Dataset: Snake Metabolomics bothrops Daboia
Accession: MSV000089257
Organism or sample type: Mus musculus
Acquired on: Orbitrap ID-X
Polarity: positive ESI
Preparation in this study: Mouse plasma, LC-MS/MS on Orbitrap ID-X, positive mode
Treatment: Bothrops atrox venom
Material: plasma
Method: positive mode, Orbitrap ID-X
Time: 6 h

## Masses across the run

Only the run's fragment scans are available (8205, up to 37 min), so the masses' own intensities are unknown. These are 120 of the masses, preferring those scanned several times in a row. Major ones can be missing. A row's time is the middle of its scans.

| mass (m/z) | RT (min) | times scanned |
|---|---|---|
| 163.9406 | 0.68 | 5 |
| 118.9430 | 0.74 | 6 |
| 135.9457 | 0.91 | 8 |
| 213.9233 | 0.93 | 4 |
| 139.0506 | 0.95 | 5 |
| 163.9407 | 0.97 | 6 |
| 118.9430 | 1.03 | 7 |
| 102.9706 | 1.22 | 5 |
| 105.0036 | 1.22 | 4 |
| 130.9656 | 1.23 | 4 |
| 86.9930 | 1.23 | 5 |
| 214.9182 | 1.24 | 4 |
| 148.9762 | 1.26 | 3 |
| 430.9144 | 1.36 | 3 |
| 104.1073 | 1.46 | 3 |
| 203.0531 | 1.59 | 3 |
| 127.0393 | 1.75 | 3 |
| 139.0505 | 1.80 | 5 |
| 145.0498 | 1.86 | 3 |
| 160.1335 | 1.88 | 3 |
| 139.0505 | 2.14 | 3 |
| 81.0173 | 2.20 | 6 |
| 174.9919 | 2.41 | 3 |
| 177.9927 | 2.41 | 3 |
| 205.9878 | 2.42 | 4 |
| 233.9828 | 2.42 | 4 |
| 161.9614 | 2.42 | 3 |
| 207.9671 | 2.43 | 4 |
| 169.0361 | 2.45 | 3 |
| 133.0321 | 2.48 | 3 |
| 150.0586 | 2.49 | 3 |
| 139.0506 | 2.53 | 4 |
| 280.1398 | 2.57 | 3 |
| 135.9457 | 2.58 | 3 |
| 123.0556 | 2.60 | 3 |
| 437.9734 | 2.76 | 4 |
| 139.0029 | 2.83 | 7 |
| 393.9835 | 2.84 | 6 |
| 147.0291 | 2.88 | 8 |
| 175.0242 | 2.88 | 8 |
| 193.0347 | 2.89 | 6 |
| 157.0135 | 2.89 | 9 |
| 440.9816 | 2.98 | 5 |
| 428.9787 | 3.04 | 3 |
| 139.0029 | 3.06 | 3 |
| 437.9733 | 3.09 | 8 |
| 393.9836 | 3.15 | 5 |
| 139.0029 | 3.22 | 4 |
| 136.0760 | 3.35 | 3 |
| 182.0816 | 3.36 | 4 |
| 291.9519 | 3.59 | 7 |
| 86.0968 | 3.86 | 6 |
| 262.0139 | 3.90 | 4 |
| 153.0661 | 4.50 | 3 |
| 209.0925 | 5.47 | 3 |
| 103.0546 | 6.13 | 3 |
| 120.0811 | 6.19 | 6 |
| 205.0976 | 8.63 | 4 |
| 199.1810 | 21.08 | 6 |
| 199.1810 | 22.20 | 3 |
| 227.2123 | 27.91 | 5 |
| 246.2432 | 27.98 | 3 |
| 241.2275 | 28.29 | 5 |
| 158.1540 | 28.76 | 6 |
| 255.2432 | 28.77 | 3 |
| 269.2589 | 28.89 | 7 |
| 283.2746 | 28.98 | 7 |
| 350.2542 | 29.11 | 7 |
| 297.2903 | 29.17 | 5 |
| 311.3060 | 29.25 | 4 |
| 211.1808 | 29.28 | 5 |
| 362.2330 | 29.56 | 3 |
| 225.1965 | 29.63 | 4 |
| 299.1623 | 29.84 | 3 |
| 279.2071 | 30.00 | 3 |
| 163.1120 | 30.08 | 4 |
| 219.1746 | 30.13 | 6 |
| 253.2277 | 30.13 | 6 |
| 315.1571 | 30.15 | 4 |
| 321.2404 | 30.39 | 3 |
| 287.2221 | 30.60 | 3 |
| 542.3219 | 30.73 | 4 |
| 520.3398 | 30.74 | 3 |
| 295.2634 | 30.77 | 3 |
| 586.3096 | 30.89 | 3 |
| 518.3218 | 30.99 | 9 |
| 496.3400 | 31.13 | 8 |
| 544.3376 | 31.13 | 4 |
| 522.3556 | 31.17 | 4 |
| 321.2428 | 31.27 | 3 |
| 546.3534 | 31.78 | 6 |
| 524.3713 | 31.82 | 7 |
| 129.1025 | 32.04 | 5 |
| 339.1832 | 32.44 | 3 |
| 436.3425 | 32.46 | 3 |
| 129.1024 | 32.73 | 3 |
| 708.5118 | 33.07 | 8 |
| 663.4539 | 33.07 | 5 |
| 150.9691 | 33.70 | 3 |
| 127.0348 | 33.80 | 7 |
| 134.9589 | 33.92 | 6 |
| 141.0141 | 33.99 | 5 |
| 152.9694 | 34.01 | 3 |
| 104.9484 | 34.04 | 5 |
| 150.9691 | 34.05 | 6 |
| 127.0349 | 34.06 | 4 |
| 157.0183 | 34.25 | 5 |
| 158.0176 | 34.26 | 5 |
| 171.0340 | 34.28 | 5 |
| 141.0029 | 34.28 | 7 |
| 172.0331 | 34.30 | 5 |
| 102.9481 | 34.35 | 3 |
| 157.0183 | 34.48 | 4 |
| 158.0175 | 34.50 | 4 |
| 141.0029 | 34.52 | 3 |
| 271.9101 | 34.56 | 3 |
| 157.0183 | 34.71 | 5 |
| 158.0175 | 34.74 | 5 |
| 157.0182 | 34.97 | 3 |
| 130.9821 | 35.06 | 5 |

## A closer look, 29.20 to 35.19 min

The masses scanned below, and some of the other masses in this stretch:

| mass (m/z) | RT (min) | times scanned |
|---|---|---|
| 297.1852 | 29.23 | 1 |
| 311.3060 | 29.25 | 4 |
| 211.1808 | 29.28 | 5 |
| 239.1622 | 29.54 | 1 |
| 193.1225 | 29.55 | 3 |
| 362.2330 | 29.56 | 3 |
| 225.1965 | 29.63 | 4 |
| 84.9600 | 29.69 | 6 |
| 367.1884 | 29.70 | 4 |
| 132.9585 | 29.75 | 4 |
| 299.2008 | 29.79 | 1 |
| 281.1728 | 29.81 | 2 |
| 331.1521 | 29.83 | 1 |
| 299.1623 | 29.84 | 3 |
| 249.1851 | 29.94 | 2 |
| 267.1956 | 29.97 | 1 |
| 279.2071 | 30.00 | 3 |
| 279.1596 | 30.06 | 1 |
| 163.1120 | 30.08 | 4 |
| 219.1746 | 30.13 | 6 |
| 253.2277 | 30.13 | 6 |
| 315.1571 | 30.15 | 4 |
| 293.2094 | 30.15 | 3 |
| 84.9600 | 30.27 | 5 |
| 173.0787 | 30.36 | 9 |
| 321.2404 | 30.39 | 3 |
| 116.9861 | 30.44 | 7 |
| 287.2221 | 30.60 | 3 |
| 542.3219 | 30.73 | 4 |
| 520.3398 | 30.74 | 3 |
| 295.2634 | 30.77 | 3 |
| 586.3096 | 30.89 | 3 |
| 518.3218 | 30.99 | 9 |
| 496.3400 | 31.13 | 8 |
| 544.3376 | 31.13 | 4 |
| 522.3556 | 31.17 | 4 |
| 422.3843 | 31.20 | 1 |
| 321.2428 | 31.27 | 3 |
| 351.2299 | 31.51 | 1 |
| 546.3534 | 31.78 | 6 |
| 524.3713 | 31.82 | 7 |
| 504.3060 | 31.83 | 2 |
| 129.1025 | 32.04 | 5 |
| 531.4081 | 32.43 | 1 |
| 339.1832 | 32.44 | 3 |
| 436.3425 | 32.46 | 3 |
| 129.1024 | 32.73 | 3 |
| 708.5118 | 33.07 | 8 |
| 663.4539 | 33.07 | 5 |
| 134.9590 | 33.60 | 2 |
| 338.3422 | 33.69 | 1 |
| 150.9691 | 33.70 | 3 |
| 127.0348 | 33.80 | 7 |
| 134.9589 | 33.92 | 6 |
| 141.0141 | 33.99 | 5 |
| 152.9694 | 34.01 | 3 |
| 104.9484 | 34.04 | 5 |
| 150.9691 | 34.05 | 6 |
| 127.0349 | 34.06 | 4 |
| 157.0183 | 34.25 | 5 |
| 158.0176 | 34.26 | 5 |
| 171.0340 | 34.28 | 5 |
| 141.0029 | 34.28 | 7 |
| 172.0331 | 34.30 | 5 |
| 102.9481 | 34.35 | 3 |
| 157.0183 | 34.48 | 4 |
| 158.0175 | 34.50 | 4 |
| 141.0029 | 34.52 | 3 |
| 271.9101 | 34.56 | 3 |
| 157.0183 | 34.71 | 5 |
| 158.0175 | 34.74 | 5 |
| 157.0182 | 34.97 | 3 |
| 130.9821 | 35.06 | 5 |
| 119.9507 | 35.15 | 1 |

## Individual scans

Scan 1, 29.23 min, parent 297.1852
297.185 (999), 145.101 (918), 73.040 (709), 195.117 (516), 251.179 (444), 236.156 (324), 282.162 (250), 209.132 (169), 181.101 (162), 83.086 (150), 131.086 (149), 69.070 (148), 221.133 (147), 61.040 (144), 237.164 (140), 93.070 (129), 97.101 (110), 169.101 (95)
Composition C20H25O2+; not identified further. Confidence 0.98.
Fragment ions: 69.070: C5H9+; 83.086: C6H11+; 93.070: C7H9+; 97.101: C7H13+; 131.086: C10H11+; 145.101: C11H13+; 169.101: C13H13+; 181.101: C14H13+; 195.117: C15H15+; 209.132: C16H17+ loss of C4H8O2; 221.133: C17H17+ loss of C3H8O2; 236.156: C18H20+•; 237.164: C18H21+ loss of C2H4O2; 251.179: C19H23+ loss of CH2O2; 282.162: C19H22O2+•; 297.185: C20H25O2+ (precursor)
Ranked candidates for C20H28O4 [M+H-2H2O]+: CC(C)(O)c1ccc2c(c1)C(O)CC1C(C)(C(=O)O)CCCC21C 10%; something else 90%

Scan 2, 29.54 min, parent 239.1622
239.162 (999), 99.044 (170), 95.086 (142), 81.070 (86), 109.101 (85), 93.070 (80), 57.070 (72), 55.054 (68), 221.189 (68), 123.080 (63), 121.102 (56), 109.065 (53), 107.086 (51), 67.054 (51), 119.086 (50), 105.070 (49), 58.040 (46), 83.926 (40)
C12H24NaO3+; most likely C12H24O3 as [M+Na]+. No structure assigned. Confidence 0.90. Class: Fatty Acyls.
Fragment ions: 55.054: C4H7+; 57.070: C4H9+; 67.054: C5H7+; 81.070: C6H9+; 93.070: C7H9+; 95.086: C7H11+; 99.044: C5H7O2+; 105.070: C8H9+; 107.086: C8H11+; 109.065: C7H9O+; 109.101: C8H13+; 119.086: C9H11+; 121.102: C9H13+; 123.080: C8H11O+; 239.162: C12H24NaO3+ (precursor)
Ranked candidates for C12H24O3 [M+Na]+: 12-Hydroxy lauric acid, O=C(O)CCCCCCCCCCCO 5%; 3-hydroxylauric acid, CCCCCCCCCC(O)CC(=O)O 4%; 2-hydroxyoctyl butanoate, CCCCCCC(O)COC(=O)CCC 3%; something else 88%

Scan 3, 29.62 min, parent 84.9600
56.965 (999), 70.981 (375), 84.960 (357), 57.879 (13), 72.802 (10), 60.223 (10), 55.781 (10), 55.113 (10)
Probably not a sample metabolite as such: calcium adduct ion, CaCHO2+. Confidence 0.93.

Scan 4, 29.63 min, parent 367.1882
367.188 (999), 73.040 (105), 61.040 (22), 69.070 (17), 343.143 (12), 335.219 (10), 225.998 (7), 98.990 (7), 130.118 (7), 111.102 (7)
Composition C21H28NaO4+; not identified further. This ion alone may not settle the call.

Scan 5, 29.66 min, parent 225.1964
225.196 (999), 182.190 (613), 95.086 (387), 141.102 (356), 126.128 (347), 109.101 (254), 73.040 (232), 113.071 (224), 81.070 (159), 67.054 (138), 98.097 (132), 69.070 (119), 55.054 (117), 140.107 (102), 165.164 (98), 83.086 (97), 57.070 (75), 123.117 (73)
C13H25N2O+; most likely C13H24N2O as [M+H]+. No structure assigned. This scan alone may not settle the call. Confidence 0.88.
Fragment ions: 55.054: C4H7+; 57.070: C4H9+; 67.054: C5H7+; 69.070: C5H9+; 73.040: C2H5N2O+; 81.070: C6H9+; 83.086: C6H11+; 95.086: C7H11+; 98.097: C6H12N+; 109.101: C8H13+; 113.071: C5H9N2O+; 123.117: C9H15+; 126.128: C8H16N+ loss of C5H9NO; 140.107: C8H14NO+ loss of C5H11N; 141.102: C7H13N2O+ loss of C6H12; 165.164: C12H21+ loss of CH4N2O; 182.190: C12H24N+ loss of HNCO; 225.196: C13H25N2O+ (precursor)

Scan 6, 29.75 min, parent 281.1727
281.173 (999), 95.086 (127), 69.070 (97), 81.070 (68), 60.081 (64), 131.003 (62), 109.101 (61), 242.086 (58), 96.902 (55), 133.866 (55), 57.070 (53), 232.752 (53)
Tentative composition C14H26NaO4+. Confidence 0.62.
Fragment ions: 57.070: C4H9+; 69.070: C5H9+; 81.070: C6H9+; 95.086: C7H11+; 109.101: C8H13+; 281.173: C14H26NaO4+ (precursor)
Ranked candidates for C14H26O4 [M+Na]+: Tetradecanedioic acid, O=C(O)CCCCCCCCCCCCC(=O)O 46%; something else 54%

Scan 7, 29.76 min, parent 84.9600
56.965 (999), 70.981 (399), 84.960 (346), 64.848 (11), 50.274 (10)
Probably not a sample metabolite as such: calcium adduct ion, CaCHO2+. Confidence 0.93.

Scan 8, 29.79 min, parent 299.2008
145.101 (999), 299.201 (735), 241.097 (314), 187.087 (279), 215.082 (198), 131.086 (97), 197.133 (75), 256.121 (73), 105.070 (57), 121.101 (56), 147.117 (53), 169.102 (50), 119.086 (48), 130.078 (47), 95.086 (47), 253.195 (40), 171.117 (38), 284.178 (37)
Tentative composition C20H27O2+. Confidence 0.71.
Fragment ions: 95.086: C7H11+; 105.070: C8H9+; 119.086: C9H11+; 121.101: C9H13+; 131.086: C10H11+; 145.101: C11H13+; 147.117: C11H15+; 169.102: C13H13+; 197.133: C15H17+; 299.201: C20H27O2+ (precursor)

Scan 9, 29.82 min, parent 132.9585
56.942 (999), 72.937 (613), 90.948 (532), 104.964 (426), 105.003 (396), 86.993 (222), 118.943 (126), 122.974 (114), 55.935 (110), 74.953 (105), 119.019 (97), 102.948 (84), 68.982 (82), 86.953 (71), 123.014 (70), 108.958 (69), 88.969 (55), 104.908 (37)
Reads as inorganic or metal-containing ion. Confidence 0.80.

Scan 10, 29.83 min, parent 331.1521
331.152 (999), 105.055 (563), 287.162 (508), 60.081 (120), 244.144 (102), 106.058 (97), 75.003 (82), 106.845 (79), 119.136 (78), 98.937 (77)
Tentative composition C17H24NaO5+. Confidence 0.51.
Fragment ions: 105.055: C4H9O3+; 244.144: C14H21NaO2+•; 287.162: C16H24NaO3+ loss of CO2; 331.152: C17H24NaO5+ (precursor)

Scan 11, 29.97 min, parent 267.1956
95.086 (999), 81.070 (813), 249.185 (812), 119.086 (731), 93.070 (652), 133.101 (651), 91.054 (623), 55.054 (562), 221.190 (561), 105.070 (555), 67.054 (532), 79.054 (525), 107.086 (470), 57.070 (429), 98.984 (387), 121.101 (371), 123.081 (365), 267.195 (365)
Composition C16H27O3+; not identified further. Confidence 1.00.
Fragment ions: 55.054: C4H7+; 57.070: C4H9+; 67.054: C5H7+; 79.054: C6H7+; 81.070: C6H9+; 91.054: C7H7+; 93.070: C7H9+; 95.086: C7H11+; 105.070: C8H9+; 107.086: C8H11+; 119.086: C9H11+; 121.101: C9H13+; 123.081: C8H11O+; 133.101: C10H13+; 221.190: C15H25O+ loss of CH2O2; 249.185: C16H25O2+ loss of H2O; 267.195: C16H27O3+ (precursor)
Ranked candidates for C16H26O3 [M+H]+: COC(=O)C=C(C)CCC=C(C)CCC1OC1(C)C 8%; something else 92%

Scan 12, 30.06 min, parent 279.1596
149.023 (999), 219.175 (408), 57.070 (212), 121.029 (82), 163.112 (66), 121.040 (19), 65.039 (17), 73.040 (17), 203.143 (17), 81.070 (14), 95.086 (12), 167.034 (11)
C16H23O4+; most likely C16H22O4 as [M+H]+. No structure assigned. Confidence 1.00. Class: Benzene and substituted derivatives.
Fragment ions: 57.070: C4H9+; 121.029: C7H5O2+; 149.023: C8H5O3+; 163.112: C11H15O+

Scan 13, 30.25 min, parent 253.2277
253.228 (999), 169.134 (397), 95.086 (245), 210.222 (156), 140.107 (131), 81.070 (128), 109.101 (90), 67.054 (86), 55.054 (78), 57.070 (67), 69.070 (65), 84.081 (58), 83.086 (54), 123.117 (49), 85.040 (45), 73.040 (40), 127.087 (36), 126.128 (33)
Tentative composition C15H29N2O+. Confidence 0.81.
Fragment ions: 55.054: C4H7+; 57.070: C4H9+; 67.054: C5H7+; 69.070: C5H9+; 73.040: C2H5N2O+; 81.070: C6H9+; 83.086: C6H11+; 84.081: C5H10N+; 85.040: C3H5N2O+; 95.086: C7H11+; 109.101: C8H13+; 123.117: C9H15+; 126.128: C8H16N+; 127.087: C6H11N2O+; 140.107: C8H14NO+; 169.134: C9H17N2O+ loss of C6H12; 210.222: C14H28N+ loss of HNCO; 253.228: C15H29N2O+ (precursor)

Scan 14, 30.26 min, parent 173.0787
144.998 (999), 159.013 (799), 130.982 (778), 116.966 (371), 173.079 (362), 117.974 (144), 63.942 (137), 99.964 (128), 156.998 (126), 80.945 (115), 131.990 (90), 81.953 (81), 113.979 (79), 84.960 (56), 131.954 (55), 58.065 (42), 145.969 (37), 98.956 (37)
Tentative composition C6H14NaO4+. Some main peaks are unassigned, so the spectrum may be mixed.

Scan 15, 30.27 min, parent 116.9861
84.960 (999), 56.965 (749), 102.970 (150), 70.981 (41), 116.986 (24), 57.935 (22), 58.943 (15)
Reads as inorganic or metal-containing ion. Confidence 0.80.

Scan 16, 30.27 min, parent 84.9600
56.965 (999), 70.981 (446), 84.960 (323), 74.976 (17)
Probably not a sample metabolite as such: calcium adduct ion, CaCHO2+. Confidence 0.93.

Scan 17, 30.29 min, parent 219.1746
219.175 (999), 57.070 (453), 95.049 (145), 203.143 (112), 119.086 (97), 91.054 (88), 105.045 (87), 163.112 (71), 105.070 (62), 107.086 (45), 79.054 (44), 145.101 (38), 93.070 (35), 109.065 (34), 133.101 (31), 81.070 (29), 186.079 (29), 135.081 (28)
Tentatively 3,5-Di-tert-butyl-4-hydroxybenzyl alcohol, CC(C)(C)c1cc(CO)cc(C(C)(C)C)c1O (C15H24O2, [M+H-H2O]+). Confidence 0.52.
Fragment ions: 57.070: C4H9+; 79.054: C6H7+; 81.070: C6H9+; 91.054: C7H7+; 93.070: C7H9+; 95.049: C6H7O+; 105.070: C8H9+; 107.086: C8H11+; 109.065: C7H9O+; 119.086: C9H11+; 133.101: C10H13+ loss of C5H10O; 135.081: C9H11O+ loss of C6H12; 145.101: C11H13+ loss of C4H10O; 163.112: C11H15O+ loss of C4H8; 203.143: C14H19O+ loss of CH4; 219.175: C15H23O+ (precursor)
Ranked candidates: 3,5-Di-tert-butyl-4-hydroxybenzyl alcohol, CC(C)(C)c1cc(CO)cc(C(C)(C)C)c1O as [M+H-H2O]+ 52%; C=C1C=C(C(C)(C)C)C(=O)C(C(C)(C)C)=C1 as [M+H]+ 5%; something else 43%

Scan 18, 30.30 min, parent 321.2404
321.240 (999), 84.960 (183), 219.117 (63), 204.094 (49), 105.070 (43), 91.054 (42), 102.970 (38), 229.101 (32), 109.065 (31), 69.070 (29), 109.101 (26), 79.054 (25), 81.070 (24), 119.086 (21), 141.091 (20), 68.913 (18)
Tentative composition C18H34NaO3+. This scan alone may not settle the call.

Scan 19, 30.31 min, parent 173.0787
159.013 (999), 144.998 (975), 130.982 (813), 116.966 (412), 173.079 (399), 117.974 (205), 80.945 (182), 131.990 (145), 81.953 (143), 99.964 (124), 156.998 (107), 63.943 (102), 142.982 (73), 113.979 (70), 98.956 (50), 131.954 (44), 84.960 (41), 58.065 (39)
Tentative composition C6H14NaO4+. Some main peaks are unassigned, so the spectrum may be mixed.

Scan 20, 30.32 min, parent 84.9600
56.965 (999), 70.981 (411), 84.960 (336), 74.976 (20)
Probably not a sample metabolite as such: calcium adduct ion, CaCHO2+. Confidence 0.93.

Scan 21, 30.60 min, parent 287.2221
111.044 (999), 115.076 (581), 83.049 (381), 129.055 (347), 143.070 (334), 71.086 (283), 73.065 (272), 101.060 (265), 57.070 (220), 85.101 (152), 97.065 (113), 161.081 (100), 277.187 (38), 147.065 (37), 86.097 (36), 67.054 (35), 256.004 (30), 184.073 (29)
C16H31O4+; most likely C16H30O4 as [M+H]+. No structure assigned. Confidence 1.00. Class: Fatty Acyls.
Fragment ions: 57.070: C4H9+; 71.086: C5H11+; 73.065: C4H9O+; 83.049: C5H7O+; 85.101: C6H13+; 97.065: C6H9O+; 101.060: C5H9O2+; 111.044: C6H7O2+; 115.076: C6H11O2+; 129.055: C6H9O3+; 143.070: C7H11O3+; 161.081: C7H13O4+
Ranked candidates for C16H30O4 [M+H]+: 1-O-methyl 6-O-nonyl hexanedioate, CCCCCCCCCOC(=O)CCCCC(=O)OC 33%; 7-nonoxy-7-oxoheptanoic acid, CCCCCCCCCOC(=O)CCCCCC(=O)O 18%; something else 49%

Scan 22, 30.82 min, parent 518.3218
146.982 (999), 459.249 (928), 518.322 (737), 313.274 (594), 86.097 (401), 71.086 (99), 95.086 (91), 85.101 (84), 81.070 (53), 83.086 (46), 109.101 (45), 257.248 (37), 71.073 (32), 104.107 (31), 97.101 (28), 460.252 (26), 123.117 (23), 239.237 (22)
Composition C24H50NNaO7P+; not identified further. Confidence 1.00.
Fragment ions: 71.086: C5H11+; 81.070: C6H9+; 83.086: C6H11+; 85.101: C6H13+; 86.097: C5H12N+; 95.086: C7H11+; 109.101: C8H13+; 146.982: C2H5NaO4P+; 313.274: C19H37O3+; 459.249: C21H41NaO7P+ loss of C3H9N; 518.322: C24H50NNaO7P+ (precursor)

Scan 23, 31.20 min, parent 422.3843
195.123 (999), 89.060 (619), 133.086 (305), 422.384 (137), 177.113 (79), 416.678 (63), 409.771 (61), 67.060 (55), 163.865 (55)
C23H52NO5+; most likely C23H48O5 as [M+NH4]+. No structure assigned. Confidence 0.92.
Fragment ions: 195.123: C8H19O5+; 422.384: C23H52NO5+ (precursor)
Ranked candidates for C23H48O5 [M+NH4]+: 2-[2-[2-(2-pentadecoxyethoxy)ethoxy]ethoxy]ethanol, CCCCCCCCCCCCCCCOCCOCCOCCOCCO 48%; something else 52%

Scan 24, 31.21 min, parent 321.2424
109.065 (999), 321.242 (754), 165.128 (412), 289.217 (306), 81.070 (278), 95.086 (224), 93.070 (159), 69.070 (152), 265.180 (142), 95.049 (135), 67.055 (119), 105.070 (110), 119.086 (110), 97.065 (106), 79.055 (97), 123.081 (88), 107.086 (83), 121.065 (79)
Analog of FA 18:3 methyl ester; mass difference +27.9949, +CO. So [M+H]+ of C20H32O3. Treat the relationship as a lead only.
Fragment ions: 67.055: C5H7+; 69.070: C5H9+; 79.055: C6H7+; 81.070: C6H9+; 93.070: C7H9+; 95.049: C6H7O+; 95.086: C7H11+; 97.065: C6H9O+; 105.070: C8H9+; 107.086: C8H11+; 109.065: C7H9O+; 119.086: C9H11+; 121.065: C8H9O+; 123.081: C8H11O+; 165.128: C11H17O+; 289.217: C19H29O2+ loss of CH4O; 321.242: C20H33O3+ (precursor)

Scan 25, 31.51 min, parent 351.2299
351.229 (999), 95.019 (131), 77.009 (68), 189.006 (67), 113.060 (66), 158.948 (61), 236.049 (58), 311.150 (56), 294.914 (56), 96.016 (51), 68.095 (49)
Composition C22H32NaO2+; not identified further. This ion alone may not settle the call.

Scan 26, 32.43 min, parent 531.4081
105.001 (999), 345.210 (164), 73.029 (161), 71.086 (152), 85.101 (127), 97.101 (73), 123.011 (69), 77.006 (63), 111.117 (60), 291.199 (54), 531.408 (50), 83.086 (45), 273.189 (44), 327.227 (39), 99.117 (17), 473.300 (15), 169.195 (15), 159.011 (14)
[M+H]+ of C30H58O5S; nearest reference CCCCCCCCCCCCOC(=O)CCSCCC(=O)OCCCCCCC(O)CCCCC, or a close isomer. Branching and double-bond position are not determined by this spectrum. (Organic acids and derivatives / Carboxylic acids and derivatives).
Fragment ions: 71.086: C5H11+; 73.029: C3H5O2+; 77.006: C2H5OS+; 83.086: C6H11+; 85.101: C6H13+; 97.101: C7H13+; 99.117: C7H15+; 105.001: C3H5O2S+; 111.117: C8H15+; 123.011: C3H7O3S+; 159.011: C6H7O3S+; 169.195: C12H25+; 273.189: C15H29O2S+; 291.199: C15H31O3S+; 345.210: C18H33O4S+; 531.408: C30H59O5S+ (precursor)

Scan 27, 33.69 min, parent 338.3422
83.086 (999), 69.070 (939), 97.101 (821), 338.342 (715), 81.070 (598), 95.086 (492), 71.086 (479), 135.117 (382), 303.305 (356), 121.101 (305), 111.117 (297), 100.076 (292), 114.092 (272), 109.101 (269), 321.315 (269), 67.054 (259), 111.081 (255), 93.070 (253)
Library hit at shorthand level: FA 22:1 amide | C22H43NO | [M+H]+. Double-bond position and branching are not determined. Class: fatty acid amide.
Fragment ions: 67.054: C5H7+; 69.070: C5H9+; 71.086: C5H11+; 81.070: C6H9+; 83.086: C6H11+; 93.070: C7H9+; 95.086: C7H11+; 97.101: C7H13+; 100.076: C5H10NO+; 109.101: C8H13+; 111.081: C7H11O+; 111.117: C8H15+; 114.092: C6H12NO+; 121.101: C9H13+; 135.117: C10H15+; 303.305: C22H39+ loss of H2O + NH3; 321.315: C22H41O+ loss of NH3; 338.342: C22H44NO+ (precursor)

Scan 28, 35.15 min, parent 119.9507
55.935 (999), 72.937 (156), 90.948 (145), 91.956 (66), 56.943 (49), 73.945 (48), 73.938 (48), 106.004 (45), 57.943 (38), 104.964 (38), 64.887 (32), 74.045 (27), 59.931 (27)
Reads as inorganic or metal-containing ion. Confidence 0.80.

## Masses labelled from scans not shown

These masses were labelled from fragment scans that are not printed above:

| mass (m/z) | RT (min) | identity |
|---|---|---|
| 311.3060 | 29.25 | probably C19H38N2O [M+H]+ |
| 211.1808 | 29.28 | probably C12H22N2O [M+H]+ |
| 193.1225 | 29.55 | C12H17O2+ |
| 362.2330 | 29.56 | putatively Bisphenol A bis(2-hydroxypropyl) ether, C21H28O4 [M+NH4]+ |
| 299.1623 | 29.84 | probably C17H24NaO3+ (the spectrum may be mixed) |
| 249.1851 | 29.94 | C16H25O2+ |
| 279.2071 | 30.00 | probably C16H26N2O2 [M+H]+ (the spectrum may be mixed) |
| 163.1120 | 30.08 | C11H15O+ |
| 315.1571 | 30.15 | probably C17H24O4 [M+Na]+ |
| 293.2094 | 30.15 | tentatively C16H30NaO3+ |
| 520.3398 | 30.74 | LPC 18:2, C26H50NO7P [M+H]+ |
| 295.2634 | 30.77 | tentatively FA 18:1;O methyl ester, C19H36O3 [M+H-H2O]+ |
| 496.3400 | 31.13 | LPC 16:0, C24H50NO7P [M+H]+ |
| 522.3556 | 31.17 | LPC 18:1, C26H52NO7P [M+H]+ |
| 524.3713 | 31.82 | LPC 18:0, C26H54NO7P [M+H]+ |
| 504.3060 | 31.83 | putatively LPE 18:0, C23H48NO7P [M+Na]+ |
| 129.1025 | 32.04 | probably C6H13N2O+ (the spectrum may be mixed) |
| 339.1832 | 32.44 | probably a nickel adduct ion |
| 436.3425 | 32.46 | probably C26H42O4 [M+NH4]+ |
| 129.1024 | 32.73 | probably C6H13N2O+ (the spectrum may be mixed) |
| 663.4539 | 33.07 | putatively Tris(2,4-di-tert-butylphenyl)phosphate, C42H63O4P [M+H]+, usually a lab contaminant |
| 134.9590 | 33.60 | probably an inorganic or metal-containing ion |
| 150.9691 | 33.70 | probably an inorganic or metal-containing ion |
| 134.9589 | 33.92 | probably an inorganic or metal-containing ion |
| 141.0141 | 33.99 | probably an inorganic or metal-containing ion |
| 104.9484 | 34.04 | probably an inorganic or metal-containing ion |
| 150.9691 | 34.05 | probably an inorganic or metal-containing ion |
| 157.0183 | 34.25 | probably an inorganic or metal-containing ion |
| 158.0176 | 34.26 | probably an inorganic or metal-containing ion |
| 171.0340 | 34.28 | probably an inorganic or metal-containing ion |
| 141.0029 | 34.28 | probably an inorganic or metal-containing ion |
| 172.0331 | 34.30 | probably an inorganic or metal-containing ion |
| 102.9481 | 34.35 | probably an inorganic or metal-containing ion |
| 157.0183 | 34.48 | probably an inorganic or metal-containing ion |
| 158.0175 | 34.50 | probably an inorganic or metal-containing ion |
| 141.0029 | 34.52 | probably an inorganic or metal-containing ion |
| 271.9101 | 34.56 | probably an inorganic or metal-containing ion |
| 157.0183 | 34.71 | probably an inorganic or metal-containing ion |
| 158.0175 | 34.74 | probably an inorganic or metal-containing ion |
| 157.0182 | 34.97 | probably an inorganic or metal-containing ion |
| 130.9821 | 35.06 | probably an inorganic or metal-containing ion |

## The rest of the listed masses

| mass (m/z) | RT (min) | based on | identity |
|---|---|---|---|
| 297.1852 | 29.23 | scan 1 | C20H25O2+ |
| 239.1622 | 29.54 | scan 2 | probably C12H24O3 [M+Na]+ |
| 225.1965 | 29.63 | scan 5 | probably C13H24N2O [M+H]+ |
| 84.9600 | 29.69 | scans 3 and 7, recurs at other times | probably a calcium adduct ion (perhaps background, or a peak's tail) |
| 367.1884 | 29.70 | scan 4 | probably C21H28NaO4+ |
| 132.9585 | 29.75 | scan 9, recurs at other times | probably an inorganic or metal-containing ion (perhaps background, or a peak's tail) |
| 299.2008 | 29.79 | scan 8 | tentatively C20H27O2+ |
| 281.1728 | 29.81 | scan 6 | tentatively C14H26NaO4+ |
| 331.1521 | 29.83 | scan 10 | tentatively C17H24NaO5+ |
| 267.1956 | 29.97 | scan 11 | C16H27O3+ |
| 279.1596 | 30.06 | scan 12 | probably C16H22O4 [M+H]+ |
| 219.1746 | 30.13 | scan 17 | tentatively 3,5-Di-tert-butyl-4-hydroxybenzyl alcohol, C15H24O2 [M+H-H2O]+, usually a lab contaminant |
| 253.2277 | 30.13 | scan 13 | tentatively C15H29N2O+ |
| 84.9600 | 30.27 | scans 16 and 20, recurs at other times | probably a calcium adduct ion (perhaps background, or a peak's tail) |
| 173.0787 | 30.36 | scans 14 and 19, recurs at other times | tentatively C6H14NaO4+ (the spectrum may be mixed) (perhaps background, or a peak's tail) |
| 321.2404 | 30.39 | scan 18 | tentatively C18H34NaO3+ |
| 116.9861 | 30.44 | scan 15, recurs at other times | probably an inorganic or metal-containing ion (perhaps background, or a peak's tail) |
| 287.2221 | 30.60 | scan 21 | probably C16H30O4 [M+H]+ |
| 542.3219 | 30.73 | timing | probably [M+Na]+ of the molecule that gives 520.3398 (LPC 18:2) |
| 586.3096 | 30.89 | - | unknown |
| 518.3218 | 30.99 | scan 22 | C24H50NNaO7P+ |
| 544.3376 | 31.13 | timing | probably [M+Na]+ of the molecule that gives 522.3556 (LPC 18:1) |
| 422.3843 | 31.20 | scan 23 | probably C23H48O5 [M+NH4]+ |
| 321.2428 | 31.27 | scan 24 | probably C20H32O3 [M+H]+ |
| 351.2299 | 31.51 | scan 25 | probably C22H32NaO2+ |
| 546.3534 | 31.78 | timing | probably [M+Na]+ of the molecule that gives 524.3713 (LPC 18:0) |
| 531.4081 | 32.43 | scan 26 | tentatively CCCCCCCCCCCCOC(=O)CCSCCC(=O)OCCCCCCC(O)CCCCC or an isomer, C30H58O5S [M+H]+, usually a lab contaminant |
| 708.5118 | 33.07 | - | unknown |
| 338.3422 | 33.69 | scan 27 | putatively FA 22:1 amide, C22H43NO [M+H]+, usually a lab contaminant |
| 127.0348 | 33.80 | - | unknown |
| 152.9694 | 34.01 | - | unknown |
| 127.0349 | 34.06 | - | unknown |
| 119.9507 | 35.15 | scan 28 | probably an inorganic or metal-containing ion |

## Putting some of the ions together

- At 30.74 min, 2 masses probably come from one molecule, LPC 18:2 (C26H50NO7P): 520.3398 [M+H]+ and 542.3219 [M+Na]+.
- At 31.17 min, 2 masses probably come from one molecule, LPC 18:1 (C26H52NO7P): 522.3556 [M+H]+ and 544.3376 [M+Na]+.
- At 31.82 min, 2 masses probably come from one molecule, LPC 18:0 (C26H54NO7P): 524.3713 [M+H]+ and 546.3534 [M+Na]+.